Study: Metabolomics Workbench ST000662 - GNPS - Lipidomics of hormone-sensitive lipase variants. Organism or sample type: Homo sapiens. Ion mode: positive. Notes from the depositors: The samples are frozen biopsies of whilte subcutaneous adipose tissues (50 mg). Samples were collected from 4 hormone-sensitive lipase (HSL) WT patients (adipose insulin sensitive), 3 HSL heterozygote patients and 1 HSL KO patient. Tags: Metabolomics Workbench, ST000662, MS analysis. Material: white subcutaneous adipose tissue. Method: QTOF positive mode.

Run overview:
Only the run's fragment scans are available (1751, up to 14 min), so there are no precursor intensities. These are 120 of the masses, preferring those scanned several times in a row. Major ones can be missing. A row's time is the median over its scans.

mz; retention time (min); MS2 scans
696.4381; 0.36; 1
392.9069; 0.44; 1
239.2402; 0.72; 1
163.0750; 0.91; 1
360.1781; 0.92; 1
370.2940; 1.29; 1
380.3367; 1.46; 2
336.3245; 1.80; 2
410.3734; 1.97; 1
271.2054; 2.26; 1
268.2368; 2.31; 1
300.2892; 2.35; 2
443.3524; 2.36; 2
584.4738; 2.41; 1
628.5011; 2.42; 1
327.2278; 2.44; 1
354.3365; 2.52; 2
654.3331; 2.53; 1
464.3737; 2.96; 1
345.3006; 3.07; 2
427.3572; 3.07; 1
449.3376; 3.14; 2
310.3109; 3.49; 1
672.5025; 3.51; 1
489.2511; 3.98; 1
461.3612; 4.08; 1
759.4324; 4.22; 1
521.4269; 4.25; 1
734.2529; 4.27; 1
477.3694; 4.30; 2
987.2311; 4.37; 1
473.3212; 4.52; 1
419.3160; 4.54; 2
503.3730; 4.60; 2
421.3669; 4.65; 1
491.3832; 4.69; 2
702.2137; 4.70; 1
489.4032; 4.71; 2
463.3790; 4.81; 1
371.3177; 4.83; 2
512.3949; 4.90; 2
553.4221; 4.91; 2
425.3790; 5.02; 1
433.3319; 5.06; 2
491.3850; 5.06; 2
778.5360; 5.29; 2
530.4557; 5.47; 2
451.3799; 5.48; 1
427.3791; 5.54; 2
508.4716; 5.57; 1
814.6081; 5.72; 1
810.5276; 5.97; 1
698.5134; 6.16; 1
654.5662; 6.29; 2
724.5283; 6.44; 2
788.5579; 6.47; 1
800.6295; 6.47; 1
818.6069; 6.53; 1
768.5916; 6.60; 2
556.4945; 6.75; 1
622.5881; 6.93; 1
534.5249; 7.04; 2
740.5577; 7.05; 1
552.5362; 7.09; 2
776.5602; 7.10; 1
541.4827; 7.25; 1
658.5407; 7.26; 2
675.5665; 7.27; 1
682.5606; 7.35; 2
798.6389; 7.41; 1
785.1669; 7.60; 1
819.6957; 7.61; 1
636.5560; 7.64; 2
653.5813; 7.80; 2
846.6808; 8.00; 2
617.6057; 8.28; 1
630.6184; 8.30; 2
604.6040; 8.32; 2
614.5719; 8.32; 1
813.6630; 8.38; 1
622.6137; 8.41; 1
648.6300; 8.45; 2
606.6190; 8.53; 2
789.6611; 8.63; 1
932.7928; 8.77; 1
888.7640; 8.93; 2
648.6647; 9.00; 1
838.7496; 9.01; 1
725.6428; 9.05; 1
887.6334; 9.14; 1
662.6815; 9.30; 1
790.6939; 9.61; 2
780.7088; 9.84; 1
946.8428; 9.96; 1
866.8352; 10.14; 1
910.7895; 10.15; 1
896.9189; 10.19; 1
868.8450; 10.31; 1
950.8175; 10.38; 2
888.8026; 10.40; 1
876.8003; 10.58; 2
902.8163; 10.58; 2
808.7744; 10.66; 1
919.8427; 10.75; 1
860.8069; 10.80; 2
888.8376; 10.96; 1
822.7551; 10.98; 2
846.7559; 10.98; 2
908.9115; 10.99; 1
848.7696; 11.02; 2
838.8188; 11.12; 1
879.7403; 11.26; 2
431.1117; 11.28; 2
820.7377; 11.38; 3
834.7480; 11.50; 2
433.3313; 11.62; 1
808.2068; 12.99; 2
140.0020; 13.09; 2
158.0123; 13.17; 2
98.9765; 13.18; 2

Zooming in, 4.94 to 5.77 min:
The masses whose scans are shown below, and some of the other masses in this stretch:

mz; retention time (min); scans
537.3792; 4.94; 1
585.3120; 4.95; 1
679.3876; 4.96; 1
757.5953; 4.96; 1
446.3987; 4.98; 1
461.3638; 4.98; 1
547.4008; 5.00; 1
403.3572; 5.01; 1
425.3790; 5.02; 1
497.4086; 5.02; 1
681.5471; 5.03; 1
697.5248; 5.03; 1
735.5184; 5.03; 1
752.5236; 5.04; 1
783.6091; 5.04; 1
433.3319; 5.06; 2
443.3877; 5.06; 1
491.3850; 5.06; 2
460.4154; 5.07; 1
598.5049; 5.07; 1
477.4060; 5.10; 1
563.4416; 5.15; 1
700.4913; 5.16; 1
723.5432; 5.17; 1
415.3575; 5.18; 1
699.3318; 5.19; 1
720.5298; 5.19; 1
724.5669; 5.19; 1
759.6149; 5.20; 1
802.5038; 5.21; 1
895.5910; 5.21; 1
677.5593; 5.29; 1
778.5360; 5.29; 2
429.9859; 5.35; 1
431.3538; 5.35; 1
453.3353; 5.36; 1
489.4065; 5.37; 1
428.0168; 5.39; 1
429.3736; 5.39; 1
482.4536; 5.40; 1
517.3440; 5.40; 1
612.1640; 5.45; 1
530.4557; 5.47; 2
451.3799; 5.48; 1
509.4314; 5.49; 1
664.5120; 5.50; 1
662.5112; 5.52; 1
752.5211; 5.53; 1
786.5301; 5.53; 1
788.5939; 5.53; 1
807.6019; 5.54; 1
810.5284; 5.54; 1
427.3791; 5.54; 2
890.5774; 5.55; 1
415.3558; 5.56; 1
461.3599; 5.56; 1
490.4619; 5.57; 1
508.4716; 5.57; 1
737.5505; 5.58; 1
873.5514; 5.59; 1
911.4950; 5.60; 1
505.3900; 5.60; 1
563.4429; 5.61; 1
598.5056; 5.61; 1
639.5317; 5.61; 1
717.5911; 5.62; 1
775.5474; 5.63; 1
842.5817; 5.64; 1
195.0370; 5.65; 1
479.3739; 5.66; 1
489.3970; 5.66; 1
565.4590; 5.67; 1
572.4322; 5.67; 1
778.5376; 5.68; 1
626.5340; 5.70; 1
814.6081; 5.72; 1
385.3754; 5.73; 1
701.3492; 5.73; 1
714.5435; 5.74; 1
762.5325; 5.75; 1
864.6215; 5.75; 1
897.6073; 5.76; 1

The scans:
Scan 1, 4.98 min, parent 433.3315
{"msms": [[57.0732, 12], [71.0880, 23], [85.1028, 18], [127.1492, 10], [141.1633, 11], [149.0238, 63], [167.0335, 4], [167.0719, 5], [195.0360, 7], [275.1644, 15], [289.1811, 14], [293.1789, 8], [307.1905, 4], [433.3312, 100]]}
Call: Likely formula C27H44O4 ([M+H]+, ion C27H45O4+). Estimated probability 0.99. Likely class: Benzene and substituted derivatives.
Peak assignments: 127.1492 C9H19+; 141.1633 C10H21+; 149.0238 C8H5O3+; 167.0335 C8H7O4+; 167.0719 C9H11O3+; 275.1644 C17H23O3+; 289.1811 C18H25O3+; 307.1905 C18H27O4+; 433.3312 C27H45O4+ precursor

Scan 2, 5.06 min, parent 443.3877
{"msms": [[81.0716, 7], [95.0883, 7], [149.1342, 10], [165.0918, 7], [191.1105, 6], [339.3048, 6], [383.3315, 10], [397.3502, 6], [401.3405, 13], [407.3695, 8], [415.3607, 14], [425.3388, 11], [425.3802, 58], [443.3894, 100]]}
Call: Composition C30H51O2+; not identified further. Estimated probability 0.99.
Peak assignments: 165.0918 C10H13O2+; 339.3048 C25H39+; 383.3315 C27H43O+ (loss of C3H8O); 397.3502 C28H45O+ (loss of C2H6O); 401.3405 C27H45O2+ (loss of C3H6); 407.3695 C30H47+ (loss of 2 H2O); 415.3607 C28H47O2+ (loss of C2H4); 425.3802 C30H49O+ (loss of H2O); 443.3894 C30H51O2+ precursor

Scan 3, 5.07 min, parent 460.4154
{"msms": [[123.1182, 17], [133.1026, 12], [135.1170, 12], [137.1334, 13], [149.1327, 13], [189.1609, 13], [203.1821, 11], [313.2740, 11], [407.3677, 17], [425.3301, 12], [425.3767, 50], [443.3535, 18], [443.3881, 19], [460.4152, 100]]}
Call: Likely formula C30H50O2 ([M+NH4]+, ion C30H54NO2+). Estimated probability 0.89.
Peak assignments: 123.1182 C9H15+; 133.1026 C10H13+; 135.1170 C10H15+; 137.1334 C10H17+; 149.1327 C11H17+; 407.3677 C30H47+ (loss of 2 H2O + NH3); 425.3767 C30H49O+ (loss of H2O + NH3); 443.3881 C30H51O2+ (loss of NH3); 460.4152 C30H54NO2+ precursor

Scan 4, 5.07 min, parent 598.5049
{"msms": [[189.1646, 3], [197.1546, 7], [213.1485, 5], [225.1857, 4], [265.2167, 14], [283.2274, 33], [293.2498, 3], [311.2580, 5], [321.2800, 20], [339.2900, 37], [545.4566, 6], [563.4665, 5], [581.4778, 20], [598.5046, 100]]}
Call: Precursor ion composition C35H68NO6+; no structure assigned.
Peak assignments: 189.1646 C14H21+; 197.1546 C12H21O2+; 213.1485 C12H21O3+; 225.1857 C14H25O2+; 265.2167 C17H29O2+; 283.2274 C17H31O3+; 293.2498 C19H33O2+; 311.2580 C19H35O3+; 321.2800 C21H37O2+; 339.2900 C21H39O3+; 545.4566 C35H61O4+ (loss of 2 H2O + NH3); 563.4665 C35H63O5+ (loss of H2O + NH3); 581.4778 C35H65O6+ (loss of NH3); 598.5046 C35H68NO6+ precursor

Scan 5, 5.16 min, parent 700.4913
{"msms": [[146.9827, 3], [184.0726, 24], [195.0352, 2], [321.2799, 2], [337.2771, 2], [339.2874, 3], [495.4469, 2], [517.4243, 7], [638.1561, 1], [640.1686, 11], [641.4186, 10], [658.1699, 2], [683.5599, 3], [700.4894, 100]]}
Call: Composition C36H72NNaO8P+; not identified further. Estimated probability 0.99. Likely class: Glycerophospholipids.
Peak assignments: 146.9827 C2H5NaO4P+; 321.2799 C21H37O2+; 339.2874 C19H40NaO3+; 641.4186 C33H63NaO8P+ (loss of C3H9N); 700.4894 C36H72NNaO8P+ precursor

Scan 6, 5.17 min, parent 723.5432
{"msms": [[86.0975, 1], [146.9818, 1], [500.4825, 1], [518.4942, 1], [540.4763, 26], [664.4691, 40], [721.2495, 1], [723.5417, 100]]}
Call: Tentatively the lipid SM 34:2;O2 (C39H77N2O6P, [M+Na]+). Estimated probability 0.55.
Peak assignments: 664.4691 C36H68NNaO6P+ (loss of C3H9N); 723.5417 C39H77N2NaO6P+ precursor

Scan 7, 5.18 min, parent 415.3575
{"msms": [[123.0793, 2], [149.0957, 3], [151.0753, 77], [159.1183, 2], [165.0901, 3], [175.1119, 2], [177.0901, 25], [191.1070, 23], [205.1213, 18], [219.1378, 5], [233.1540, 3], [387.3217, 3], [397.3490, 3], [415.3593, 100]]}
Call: Composition C28H47O2+; not identified further. Estimated probability 0.99.
Peak assignments: 149.0957 C10H13O+; 151.0753 C9H11O2+; 191.1070 C12H15O2+; 205.1213 C13H17O2+; 219.1378 C14H19O2+; 397.3490 C28H45O+ (loss of H2O); 415.3593 C28H47O2+ precursor
Structure candidates for C28H46O2 [M+H]+, most likely first: CC(C)=CCCC(C)CCCC(C)CCCC1(C)CCc2cc(O)c(C)c(C)c2O1, p=0.08; CC(C)=CCCC(C)CCCC(C)CCCC1(C)CCc2c(C)c(O)cc(C)c2O1, p=0.07; none of these, p=0.85

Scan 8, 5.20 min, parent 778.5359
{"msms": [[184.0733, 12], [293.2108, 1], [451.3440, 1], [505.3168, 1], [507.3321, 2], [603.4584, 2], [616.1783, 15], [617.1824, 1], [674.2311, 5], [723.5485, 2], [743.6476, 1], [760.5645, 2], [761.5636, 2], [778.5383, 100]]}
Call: Composition C44H77NO8P+; not identified further.

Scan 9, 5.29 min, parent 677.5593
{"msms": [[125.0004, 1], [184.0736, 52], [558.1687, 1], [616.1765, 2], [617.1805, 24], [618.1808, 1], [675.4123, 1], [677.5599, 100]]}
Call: SM 32:0;O2, C37H77N2O6P, [M+H]+; sphingomyelin by its class-specific fragments.
Peak assignments: 184.0736 C5H15NO4P+; 677.5599 C37H78N2O6P+ precursor

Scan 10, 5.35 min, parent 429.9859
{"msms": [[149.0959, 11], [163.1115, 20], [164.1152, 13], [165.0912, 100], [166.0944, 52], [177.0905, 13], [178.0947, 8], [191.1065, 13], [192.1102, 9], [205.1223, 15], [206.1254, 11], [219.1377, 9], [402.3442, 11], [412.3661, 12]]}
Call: Ranked ion formulas (unconfirmed): C13H18BrKN3O4S+, score 0.34.

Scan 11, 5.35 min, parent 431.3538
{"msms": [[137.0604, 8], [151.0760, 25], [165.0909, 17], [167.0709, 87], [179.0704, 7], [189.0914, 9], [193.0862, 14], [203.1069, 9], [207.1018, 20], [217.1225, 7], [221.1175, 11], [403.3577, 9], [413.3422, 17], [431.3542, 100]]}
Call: Composition C28H47O3+; not identified further. Estimated probability 0.99.
Peak assignments: 137.0604 C8H9O2+; 151.0760 C9H11O2+; 165.0909 C10H13O2+; 167.0709 C9H11O3+; 179.0704 C10H11O3+; 189.0914 C12H13O2+; 193.0862 C11H13O3+; 203.1069 C13H15O2+; 207.1018 C12H15O3+; 217.1225 C14H17O2+; 221.1175 C13H17O3+; 403.3577 C27H47O2+ (loss of CO); 413.3422 C28H45O2+ (loss of H2O); 431.3542 C28H47O3+ precursor

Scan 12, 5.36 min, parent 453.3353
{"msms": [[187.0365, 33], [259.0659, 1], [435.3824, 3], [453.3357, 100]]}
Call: Likely formula C28H46O3 ([M+Na]+, ion C28H46NaO3+). Another ion of the same compound would help confirm this. Estimated probability 0.71.
Peak assignments: 187.0365 C9H8NaO3+; 453.3357 C28H46NaO3+ precursor

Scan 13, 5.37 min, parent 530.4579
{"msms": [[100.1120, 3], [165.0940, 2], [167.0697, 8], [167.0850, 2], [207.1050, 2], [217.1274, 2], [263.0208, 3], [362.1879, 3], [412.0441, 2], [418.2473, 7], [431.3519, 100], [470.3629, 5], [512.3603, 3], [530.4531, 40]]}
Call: Composition C34H60NO3+; not identified further. Estimated probability 0.97.
Peak assignments: 167.0697 C9H11O3+; 431.3519 C28H47O3+ (loss of C6H13N); 530.4531 C34H60NO3+ precursor

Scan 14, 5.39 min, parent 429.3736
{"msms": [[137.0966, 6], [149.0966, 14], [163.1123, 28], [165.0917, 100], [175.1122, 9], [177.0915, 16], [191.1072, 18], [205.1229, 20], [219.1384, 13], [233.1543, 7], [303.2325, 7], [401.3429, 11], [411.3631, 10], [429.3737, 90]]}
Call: Composition C29H49O2+; not identified further. Estimated probability 0.99.
Peak assignments: 137.0966 C9H13O+; 149.0966 C10H13O+; 163.1123 C11H15O+; 165.0917 C10H13O2+; 175.1122 C12H15O+; 177.0915 C11H13O2+; 191.1072 C12H15O2+; 205.1229 C13H17O2+; 219.1384 C14H19O2+; 233.1543 C15H21O2+; 303.2325 C20H31O2+; 401.3429 C27H45O2+ (loss of C2H4); 411.3631 C29H47O+ (loss of H2O); 429.3737 C29H49O2+ precursor

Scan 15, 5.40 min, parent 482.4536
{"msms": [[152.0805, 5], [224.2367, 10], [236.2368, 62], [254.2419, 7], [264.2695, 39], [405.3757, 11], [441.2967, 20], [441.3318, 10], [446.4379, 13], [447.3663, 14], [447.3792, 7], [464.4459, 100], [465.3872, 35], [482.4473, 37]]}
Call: Ranked ion formulas (unconfirmed): C30H60NO3+, score 0.92. Top candidate: [M+H]+ of C30H59NO3. If C30H60NO3+: assigned ions: 464.4459 C30H58NO2+, 446.4379 C30H56NO+, 405.3757 C27H49O2+, 264.2695 C18H34N+, 236.2368 C16H30N+, 224.2367 C15H30N+. Mass differences fit H2O to 464.4459.

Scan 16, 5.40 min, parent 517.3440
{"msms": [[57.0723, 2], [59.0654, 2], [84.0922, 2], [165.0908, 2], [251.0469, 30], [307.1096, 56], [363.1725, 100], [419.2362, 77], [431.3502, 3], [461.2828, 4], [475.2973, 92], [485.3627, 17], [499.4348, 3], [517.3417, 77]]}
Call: Best ion formula, uncertain: C31H50O4P+. Estimated probability 0.59.
Peak assignments: 251.0469 C12H12O4P+; 307.1096 C16H20O4P+; 363.1725 C20H28O4P+; 419.2362 C24H36O4P+ (loss of C7H14); 475.2973 C28H44O4P+ (loss of C3H6); 517.3417 C31H50O4P+ precursor
Structure candidates for C31H49O4P [M+H]+, most likely first: CC(C)OP(=O)(Oc1ccc(C(C)(C)C)cc1C(C)(C)C)Oc1ccc(C(C)(C)C)cc1C(C)(C)C (in silico), p=0.12; none of these, p=0.88

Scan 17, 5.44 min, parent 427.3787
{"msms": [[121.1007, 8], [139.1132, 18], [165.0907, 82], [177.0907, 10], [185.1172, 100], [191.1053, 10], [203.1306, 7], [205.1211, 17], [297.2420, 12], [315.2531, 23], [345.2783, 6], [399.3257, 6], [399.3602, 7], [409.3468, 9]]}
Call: Likely formula C26H50O4 ([M+H]+, ion C26H51O4+). Estimated probability 1.00.
Peak assignments: 121.1007 C9H13+; 139.1132 C9H15O+; 165.0907 C10H13O2+; 185.1172 C10H17O3+; 297.2420 C18H33O3+; 315.2531 C18H35O4+

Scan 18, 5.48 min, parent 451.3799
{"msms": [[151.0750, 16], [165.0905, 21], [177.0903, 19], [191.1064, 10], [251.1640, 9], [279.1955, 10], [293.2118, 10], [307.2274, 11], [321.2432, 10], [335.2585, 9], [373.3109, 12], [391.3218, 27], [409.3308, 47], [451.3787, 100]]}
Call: Ranked ion formulas (unconfirmed): C28H51O4+, score 0.76. If C28H51O4+: fragment formulas: 409.3308 C25H45O4+, 391.3218 C25H43O3+, 373.3109 C25H41O2+, 335.2585 C21H35O3+, 321.2432 C20H33O3+, 307.2274 C19H31O3+, 293.2118 C18H29O3+, 279.1955 C17H27O3+, 251.1640 C15H23O3+, 191.1064 C12H15O2+, 177.0903 C11H13O2+, 165.0905 C10H13O2+, 151.0750 C9H11O2+.

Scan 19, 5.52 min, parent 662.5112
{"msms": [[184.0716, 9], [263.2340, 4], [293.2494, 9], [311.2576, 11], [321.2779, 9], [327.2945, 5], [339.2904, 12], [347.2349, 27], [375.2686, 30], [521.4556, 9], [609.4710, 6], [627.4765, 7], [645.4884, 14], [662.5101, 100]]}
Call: Best ion formula, uncertain: C36H73NO7P+. Estimated probability 0.63.
Peak assignments: 293.2494 C19H33O2+; 311.2576 C19H35O3+; 321.2779 C21H37O2+; 327.2945 C23H37N+•; 339.2904 C21H39O3+; 347.2349 C18H36O4P+; 375.2686 C20H40O4P+; 521.4556 C33H61O4+; 627.4765 C36H68O6P+ (loss of H2O + NH3); 645.4884 C36H70O7P+ (loss of NH3); 662.5101 C36H73NO7P+ precursor

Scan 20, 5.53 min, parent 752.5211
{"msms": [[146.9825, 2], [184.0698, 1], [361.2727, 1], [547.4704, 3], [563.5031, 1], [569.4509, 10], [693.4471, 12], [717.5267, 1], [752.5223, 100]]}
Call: Likely formula C40H76NO8P ([M+Na]+, ion C40H76NNaO8P+). Estimated probability 0.95.
Peak assignments: 146.9825 C2H5NaO4P+; 693.4471 C37H67NaO8P+ (loss of C3H9N); 752.5223 C40H76NNaO8P+ precursor

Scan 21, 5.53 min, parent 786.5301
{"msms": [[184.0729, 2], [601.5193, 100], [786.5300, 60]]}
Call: Composition C42H77NO10P+; not identified further. Estimated probability 0.96.
Peak assignments: 601.5193 C39H69O4+; 786.5300 C42H77NO10P+ precursor

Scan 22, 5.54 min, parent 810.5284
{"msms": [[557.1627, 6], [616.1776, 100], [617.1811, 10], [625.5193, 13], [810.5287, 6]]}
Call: Best ion formula, uncertain: C44H77NO10P+. Much of the strong signal is not assigned to this ion.

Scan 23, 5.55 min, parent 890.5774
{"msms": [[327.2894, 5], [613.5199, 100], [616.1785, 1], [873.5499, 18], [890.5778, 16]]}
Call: Likely formula C46H81O13P ([M+NH4]+, ion C46H85NO13P+). Estimated probability 0.99. Likely class: Glycerophospholipids.
Peak assignments: 327.2894 C20H39O3+; 613.5199 C40H69O4+; 873.5499 C46H82O13P+ (loss of NH3); 890.5778 C46H85NO13P+ precursor

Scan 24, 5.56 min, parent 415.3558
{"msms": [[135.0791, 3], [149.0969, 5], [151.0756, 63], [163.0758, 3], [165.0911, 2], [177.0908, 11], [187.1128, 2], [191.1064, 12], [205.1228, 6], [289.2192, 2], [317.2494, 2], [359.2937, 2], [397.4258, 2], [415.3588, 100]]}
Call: Composition C28H47O2+; not identified further. Estimated probability 0.99.
Peak assignments: 149.0969 C10H13O+; 151.0756 C9H11O2+; 163.0758 C10H11O2+; 177.0908 C11H13O2+; 191.1064 C12H15O2+; 205.1228 C13H17O2+; 415.3588 C28H47O2+ precursor
Structure candidates for C28H46O2 [M+H]+, most likely first: CC(C)=CCCC(C)CCCC(C)CCCC1(C)CCc2cc(O)c(C)c(C)c2O1, p=0.07; CC(C)=CCCC(C)CCCC(C)CCCC1(C)CCc2c(C)c(O)cc(C)c2O1, p=0.07; none of these, p=0.86

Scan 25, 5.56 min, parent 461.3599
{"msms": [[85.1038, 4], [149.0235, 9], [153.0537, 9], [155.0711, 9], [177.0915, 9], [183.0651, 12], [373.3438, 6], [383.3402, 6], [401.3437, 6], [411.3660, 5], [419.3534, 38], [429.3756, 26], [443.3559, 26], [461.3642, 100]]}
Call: Best ion formula, uncertain: C29H49O4+. A better scan would help confirm this. Estimated probability 0.77.
Peak assignments: 149.0235 C8H5O3+; 155.0711 C8H11O3+; 177.0915 C11H13O2+; 183.0651 C9H11O4+; 401.3437 C27H45O2+ (loss of C2H4O2); 419.3534 C27H47O3+ (loss of C2H2O); 443.3559 C29H47O3+ (loss of H2O); 461.3642 C29H49O4+ precursor
Structure candidates for C29H48O4 [M+H]+, most likely first: 1-O-decyl 2-O-undecyl benzene-1,2-dicarboxylate, CCCCCCCCCCCOC(=O)c1ccccc1C(=O)OCCCCCCCCCC, p=0.06; CC(C)CCCCCCCCOC(=O)c1ccccc1C(=O)OCCCCCCCC(C)C, p=0.04; none of these, p=0.90

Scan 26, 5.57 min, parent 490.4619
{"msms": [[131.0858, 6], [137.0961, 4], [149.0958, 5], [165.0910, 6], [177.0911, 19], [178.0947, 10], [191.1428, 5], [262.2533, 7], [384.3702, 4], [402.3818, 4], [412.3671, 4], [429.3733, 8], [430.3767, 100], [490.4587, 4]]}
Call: Composition C32H60NO2+; not identified further. Another ion of the same compound would help confirm this.

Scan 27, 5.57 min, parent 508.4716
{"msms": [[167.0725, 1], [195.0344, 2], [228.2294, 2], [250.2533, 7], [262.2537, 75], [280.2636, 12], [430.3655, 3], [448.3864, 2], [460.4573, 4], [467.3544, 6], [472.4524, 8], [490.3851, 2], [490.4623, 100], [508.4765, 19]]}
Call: Tentatively the lipid Cer 32:2;O2 (C32H61NO3, [M+H]+). Estimated probability 0.67.
Peak assignments: 250.2533 C17H32N+; 262.2537 C18H32N+; 280.2636 C18H34NO+; 472.4524 C32H58NO+ (loss of 2 H2O); 490.4623 C32H60NO2+ (loss of H2O); 508.4765 C32H62NO3+ precursor

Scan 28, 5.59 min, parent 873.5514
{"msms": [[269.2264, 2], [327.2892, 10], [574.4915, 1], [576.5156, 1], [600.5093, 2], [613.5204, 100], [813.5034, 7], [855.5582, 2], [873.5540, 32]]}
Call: Elutes with scan 23, and the two masses fit one molecule, C46H81O13P, as [M+NH4]+ there and [M+H]+ here. The ion is then C46H82O13P+.
Peak assignments: 327.2892 C20H39O3+; 613.5204 C40H69O4+; 873.5540 C46H82O13P+ precursor

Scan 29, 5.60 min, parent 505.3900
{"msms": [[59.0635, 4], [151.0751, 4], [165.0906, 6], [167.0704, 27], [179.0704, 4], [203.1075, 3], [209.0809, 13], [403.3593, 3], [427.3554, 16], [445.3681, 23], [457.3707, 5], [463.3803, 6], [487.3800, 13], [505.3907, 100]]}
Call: Formula only (level 4): ion C31H53O5+; adduct uncertain.
Peak assignments: 151.0751 C9H11O2+; 165.0906 C10H13O2+; 167.0704 C9H11O3+; 179.0704 C10H11O3+; 203.1075 C13H15O2+; 209.0809 C11H13O4+; 403.3593 C27H47O2+; 427.3554 C29H47O2+ (loss of C2H6O3); 445.3681 C29H49O3+ (loss of C2H4O2); 457.3707 C30H49O3+ (loss of CH4O2); 463.3803 C29H51O4+ (loss of C2H2O); 487.3800 C31H51O4+ (loss of H2O); 505.3907 C31H53O5+ precursor

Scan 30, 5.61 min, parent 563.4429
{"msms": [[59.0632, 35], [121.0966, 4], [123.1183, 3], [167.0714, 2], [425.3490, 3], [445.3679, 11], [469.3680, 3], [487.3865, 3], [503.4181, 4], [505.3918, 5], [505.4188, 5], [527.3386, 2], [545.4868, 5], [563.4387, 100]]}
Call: Small ions: 123.1183 C9H15+, 121.0966 C4H13N2O2+.

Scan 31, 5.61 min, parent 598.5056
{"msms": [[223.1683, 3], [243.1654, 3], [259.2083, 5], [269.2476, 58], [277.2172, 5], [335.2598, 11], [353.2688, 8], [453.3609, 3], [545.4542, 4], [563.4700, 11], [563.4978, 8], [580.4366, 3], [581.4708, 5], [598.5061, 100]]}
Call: Likely formula C35H64O6 ([M+NH4]+, ion C35H68NO6+). Estimated probability 0.83.
Peak assignments: 223.1683 C14H23O2+; 269.2476 C17H33O2+; 277.2172 C18H29O2+; 353.2688 C21H37O4+; 453.3609 C27H49O5+; 545.4542 C35H61O4+ (loss of 2 H2O + NH3); 563.4700 C35H63O5+ (loss of H2O + NH3); 598.5061 C35H68NO6+ precursor

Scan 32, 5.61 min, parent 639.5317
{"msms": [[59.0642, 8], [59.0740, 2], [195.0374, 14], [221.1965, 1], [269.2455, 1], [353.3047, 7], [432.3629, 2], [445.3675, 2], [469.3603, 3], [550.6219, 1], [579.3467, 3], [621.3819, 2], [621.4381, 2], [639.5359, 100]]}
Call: Best ion formula, uncertain: C37H71N2O6+. Another ion of the same compound would help confirm this.

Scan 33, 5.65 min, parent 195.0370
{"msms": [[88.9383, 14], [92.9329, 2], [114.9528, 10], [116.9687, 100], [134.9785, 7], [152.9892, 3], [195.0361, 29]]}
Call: Reads as inorganic or metal-containing ion. Estimated probability 0.80.

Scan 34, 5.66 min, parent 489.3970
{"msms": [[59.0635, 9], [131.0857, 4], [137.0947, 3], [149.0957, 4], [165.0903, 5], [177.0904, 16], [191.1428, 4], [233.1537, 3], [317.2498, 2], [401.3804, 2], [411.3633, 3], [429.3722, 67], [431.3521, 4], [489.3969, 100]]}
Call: Composition C31H53O4+; not identified further. Estimated probability 0.98.
Peak assignments: 131.0857 C10H11+; 149.0957 C10H13O+; 165.0903 C10H13O2+; 177.0904 C11H13O2+; 191.1428 C13H19O+; 233.1537 C15H21O2+; 411.3633 C29H47O+ (loss of C2H6O3); 429.3722 C29H49O2+ (loss of C2H4O2); 431.3521 C28H47O3+ (loss of C3H6O); 489.3969 C31H53O4+ precursor

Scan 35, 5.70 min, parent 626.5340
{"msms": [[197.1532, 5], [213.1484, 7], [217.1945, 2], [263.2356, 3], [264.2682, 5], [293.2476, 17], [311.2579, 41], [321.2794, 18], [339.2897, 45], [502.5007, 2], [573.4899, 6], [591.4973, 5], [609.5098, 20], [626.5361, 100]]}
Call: Likely formula C37H68O6 ([M+NH4]+, ion C37H72NO6+). Estimated probability 0.97.
Peak assignments: 197.1532 C12H21O2+; 213.1484 C12H21O3+; 217.1945 C16H25+; 264.2682 C18H34N+; 293.2476 C19H33O2+; 311.2579 C19H35O3+; 321.2794 C21H37O2+; 339.2897 C21H39O3+; 502.5007 C34H64NO+; 573.4899 C37H65O4+ (loss of 2 H2O + NH3); 591.4973 C37H67O5+ (loss of H2O + NH3); 609.5098 C37H69O6+ (loss of NH3); 626.5361 C37H72NO6+ precursor

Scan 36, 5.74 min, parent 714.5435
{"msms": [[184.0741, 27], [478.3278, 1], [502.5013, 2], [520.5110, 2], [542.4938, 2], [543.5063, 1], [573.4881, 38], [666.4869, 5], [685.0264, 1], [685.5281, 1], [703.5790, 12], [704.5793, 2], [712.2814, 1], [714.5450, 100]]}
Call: Lipid: PC O-32:3 (C40H76NO7P, [M+H]+). Only the total of carbons and double bonds is known.
Peak assignments: 184.0741 C5H15NO4P+; 502.5013 C34H64NO+; 520.5110 C34H66NO2+; 542.4938 C36H64NO2+; 573.4881 C37H65O4+; 666.4869 C38H69NO6P+; 714.5450 C40H77NO7P+ precursor

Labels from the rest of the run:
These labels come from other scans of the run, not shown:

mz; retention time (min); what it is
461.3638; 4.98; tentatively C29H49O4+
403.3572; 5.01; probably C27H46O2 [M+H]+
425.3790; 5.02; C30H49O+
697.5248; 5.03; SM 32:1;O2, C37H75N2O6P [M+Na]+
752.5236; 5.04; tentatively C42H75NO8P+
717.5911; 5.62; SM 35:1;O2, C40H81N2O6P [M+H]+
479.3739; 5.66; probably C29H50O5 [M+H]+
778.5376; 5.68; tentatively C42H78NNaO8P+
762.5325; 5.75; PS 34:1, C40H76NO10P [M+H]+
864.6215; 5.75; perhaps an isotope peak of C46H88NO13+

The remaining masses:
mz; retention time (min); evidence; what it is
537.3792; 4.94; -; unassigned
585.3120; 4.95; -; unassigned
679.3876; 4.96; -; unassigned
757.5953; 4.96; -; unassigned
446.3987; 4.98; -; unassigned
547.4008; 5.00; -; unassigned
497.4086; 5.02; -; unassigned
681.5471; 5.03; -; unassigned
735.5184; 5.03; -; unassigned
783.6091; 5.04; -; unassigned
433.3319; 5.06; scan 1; probably C27H44O4 [M+H]+
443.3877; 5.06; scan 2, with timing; probably [M+H]+ of the molecule that gives 460.4154 (C30H50O2)
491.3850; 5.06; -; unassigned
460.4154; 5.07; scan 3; probably C30H50O2 [M+NH4]+
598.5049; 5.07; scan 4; C35H68NO6+
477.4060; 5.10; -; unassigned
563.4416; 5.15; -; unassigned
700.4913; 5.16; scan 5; C36H72NNaO8P+
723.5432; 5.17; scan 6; tentatively SM 34:2;O2, C39H77N2O6P [M+Na]+
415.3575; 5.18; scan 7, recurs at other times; C28H47O2+ (perhaps background, or a peak's tail)
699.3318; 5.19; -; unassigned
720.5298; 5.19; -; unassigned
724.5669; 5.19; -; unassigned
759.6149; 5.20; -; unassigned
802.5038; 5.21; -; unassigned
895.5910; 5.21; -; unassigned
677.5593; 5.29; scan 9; SM 32:0;O2, C37H77N2O6P [M+H]+
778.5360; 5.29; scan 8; probably C44H77NO8P+
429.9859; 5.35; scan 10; unassigned
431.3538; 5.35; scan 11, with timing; probably [M+H]+ of the molecule that gives 453.3353 (C28H46O3)
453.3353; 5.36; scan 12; probably C28H46O3 [M+Na]+
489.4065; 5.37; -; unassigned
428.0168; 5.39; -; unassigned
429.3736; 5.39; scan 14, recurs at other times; C29H49O2+ (perhaps background, or a peak's tail)
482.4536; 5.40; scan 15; unassigned
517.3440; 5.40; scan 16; tentatively C31H50O4P+
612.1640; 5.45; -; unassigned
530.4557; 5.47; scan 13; C34H60NO3+
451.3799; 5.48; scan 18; unassigned
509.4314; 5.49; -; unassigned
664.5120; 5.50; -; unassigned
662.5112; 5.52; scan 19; tentatively C36H73NO7P+
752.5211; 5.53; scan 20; probably C40H76NO8P [M+Na]+
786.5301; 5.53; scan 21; C42H77NO10P+
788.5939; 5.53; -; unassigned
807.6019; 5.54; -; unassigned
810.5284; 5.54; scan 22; tentatively C44H77NO10P+ (the spectrum may be mixed)
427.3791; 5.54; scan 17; probably C26H50O4 [M+H]+
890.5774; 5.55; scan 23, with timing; probably [M+NH4]+ of the molecule that gives 873.5514 (C46H81O13P)
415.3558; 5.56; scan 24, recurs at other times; C28H47O2+ (perhaps background, or a peak's tail)
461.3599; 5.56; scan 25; tentatively C29H49O4+
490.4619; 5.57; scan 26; probably C32H60NO2+
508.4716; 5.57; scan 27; tentatively Cer 32:2;O2, C32H61NO3 [M+H]+
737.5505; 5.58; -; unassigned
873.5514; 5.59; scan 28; probably C46H81O13P [M+H]+
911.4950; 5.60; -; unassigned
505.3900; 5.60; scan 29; C31H53O5+
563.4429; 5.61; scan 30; unassigned
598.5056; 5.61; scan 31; probably C35H64O6 [M+NH4]+
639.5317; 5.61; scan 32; tentatively C37H71N2O6+
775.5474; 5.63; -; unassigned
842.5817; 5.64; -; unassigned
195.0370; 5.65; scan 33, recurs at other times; probably an inorganic or metal-containing ion (perhaps background, or a peak's tail)
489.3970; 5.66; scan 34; C31H53O4+
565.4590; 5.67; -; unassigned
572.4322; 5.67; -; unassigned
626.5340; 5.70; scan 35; probably C37H68O6 [M+NH4]+
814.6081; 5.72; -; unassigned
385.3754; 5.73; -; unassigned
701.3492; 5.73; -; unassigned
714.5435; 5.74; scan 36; PC O-32:3, C40H76NO7P [M+H]+
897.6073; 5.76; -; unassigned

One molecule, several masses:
- At 5.07 min, 2 masses probably come from one molecule, C30H50O2: 460.4154 [M+NH4]+ and 443.3877 [M+H]+.
- At 5.36 min, 2 masses probably come from one molecule, C28H46O3: 453.3353 [M+Na]+ and 431.3538 [M+H]+.
- At 5.59 min, 2 masses probably come from one molecule, C46H81O13P: 873.5514 [M+H]+ and 890.5774 [M+NH4]+.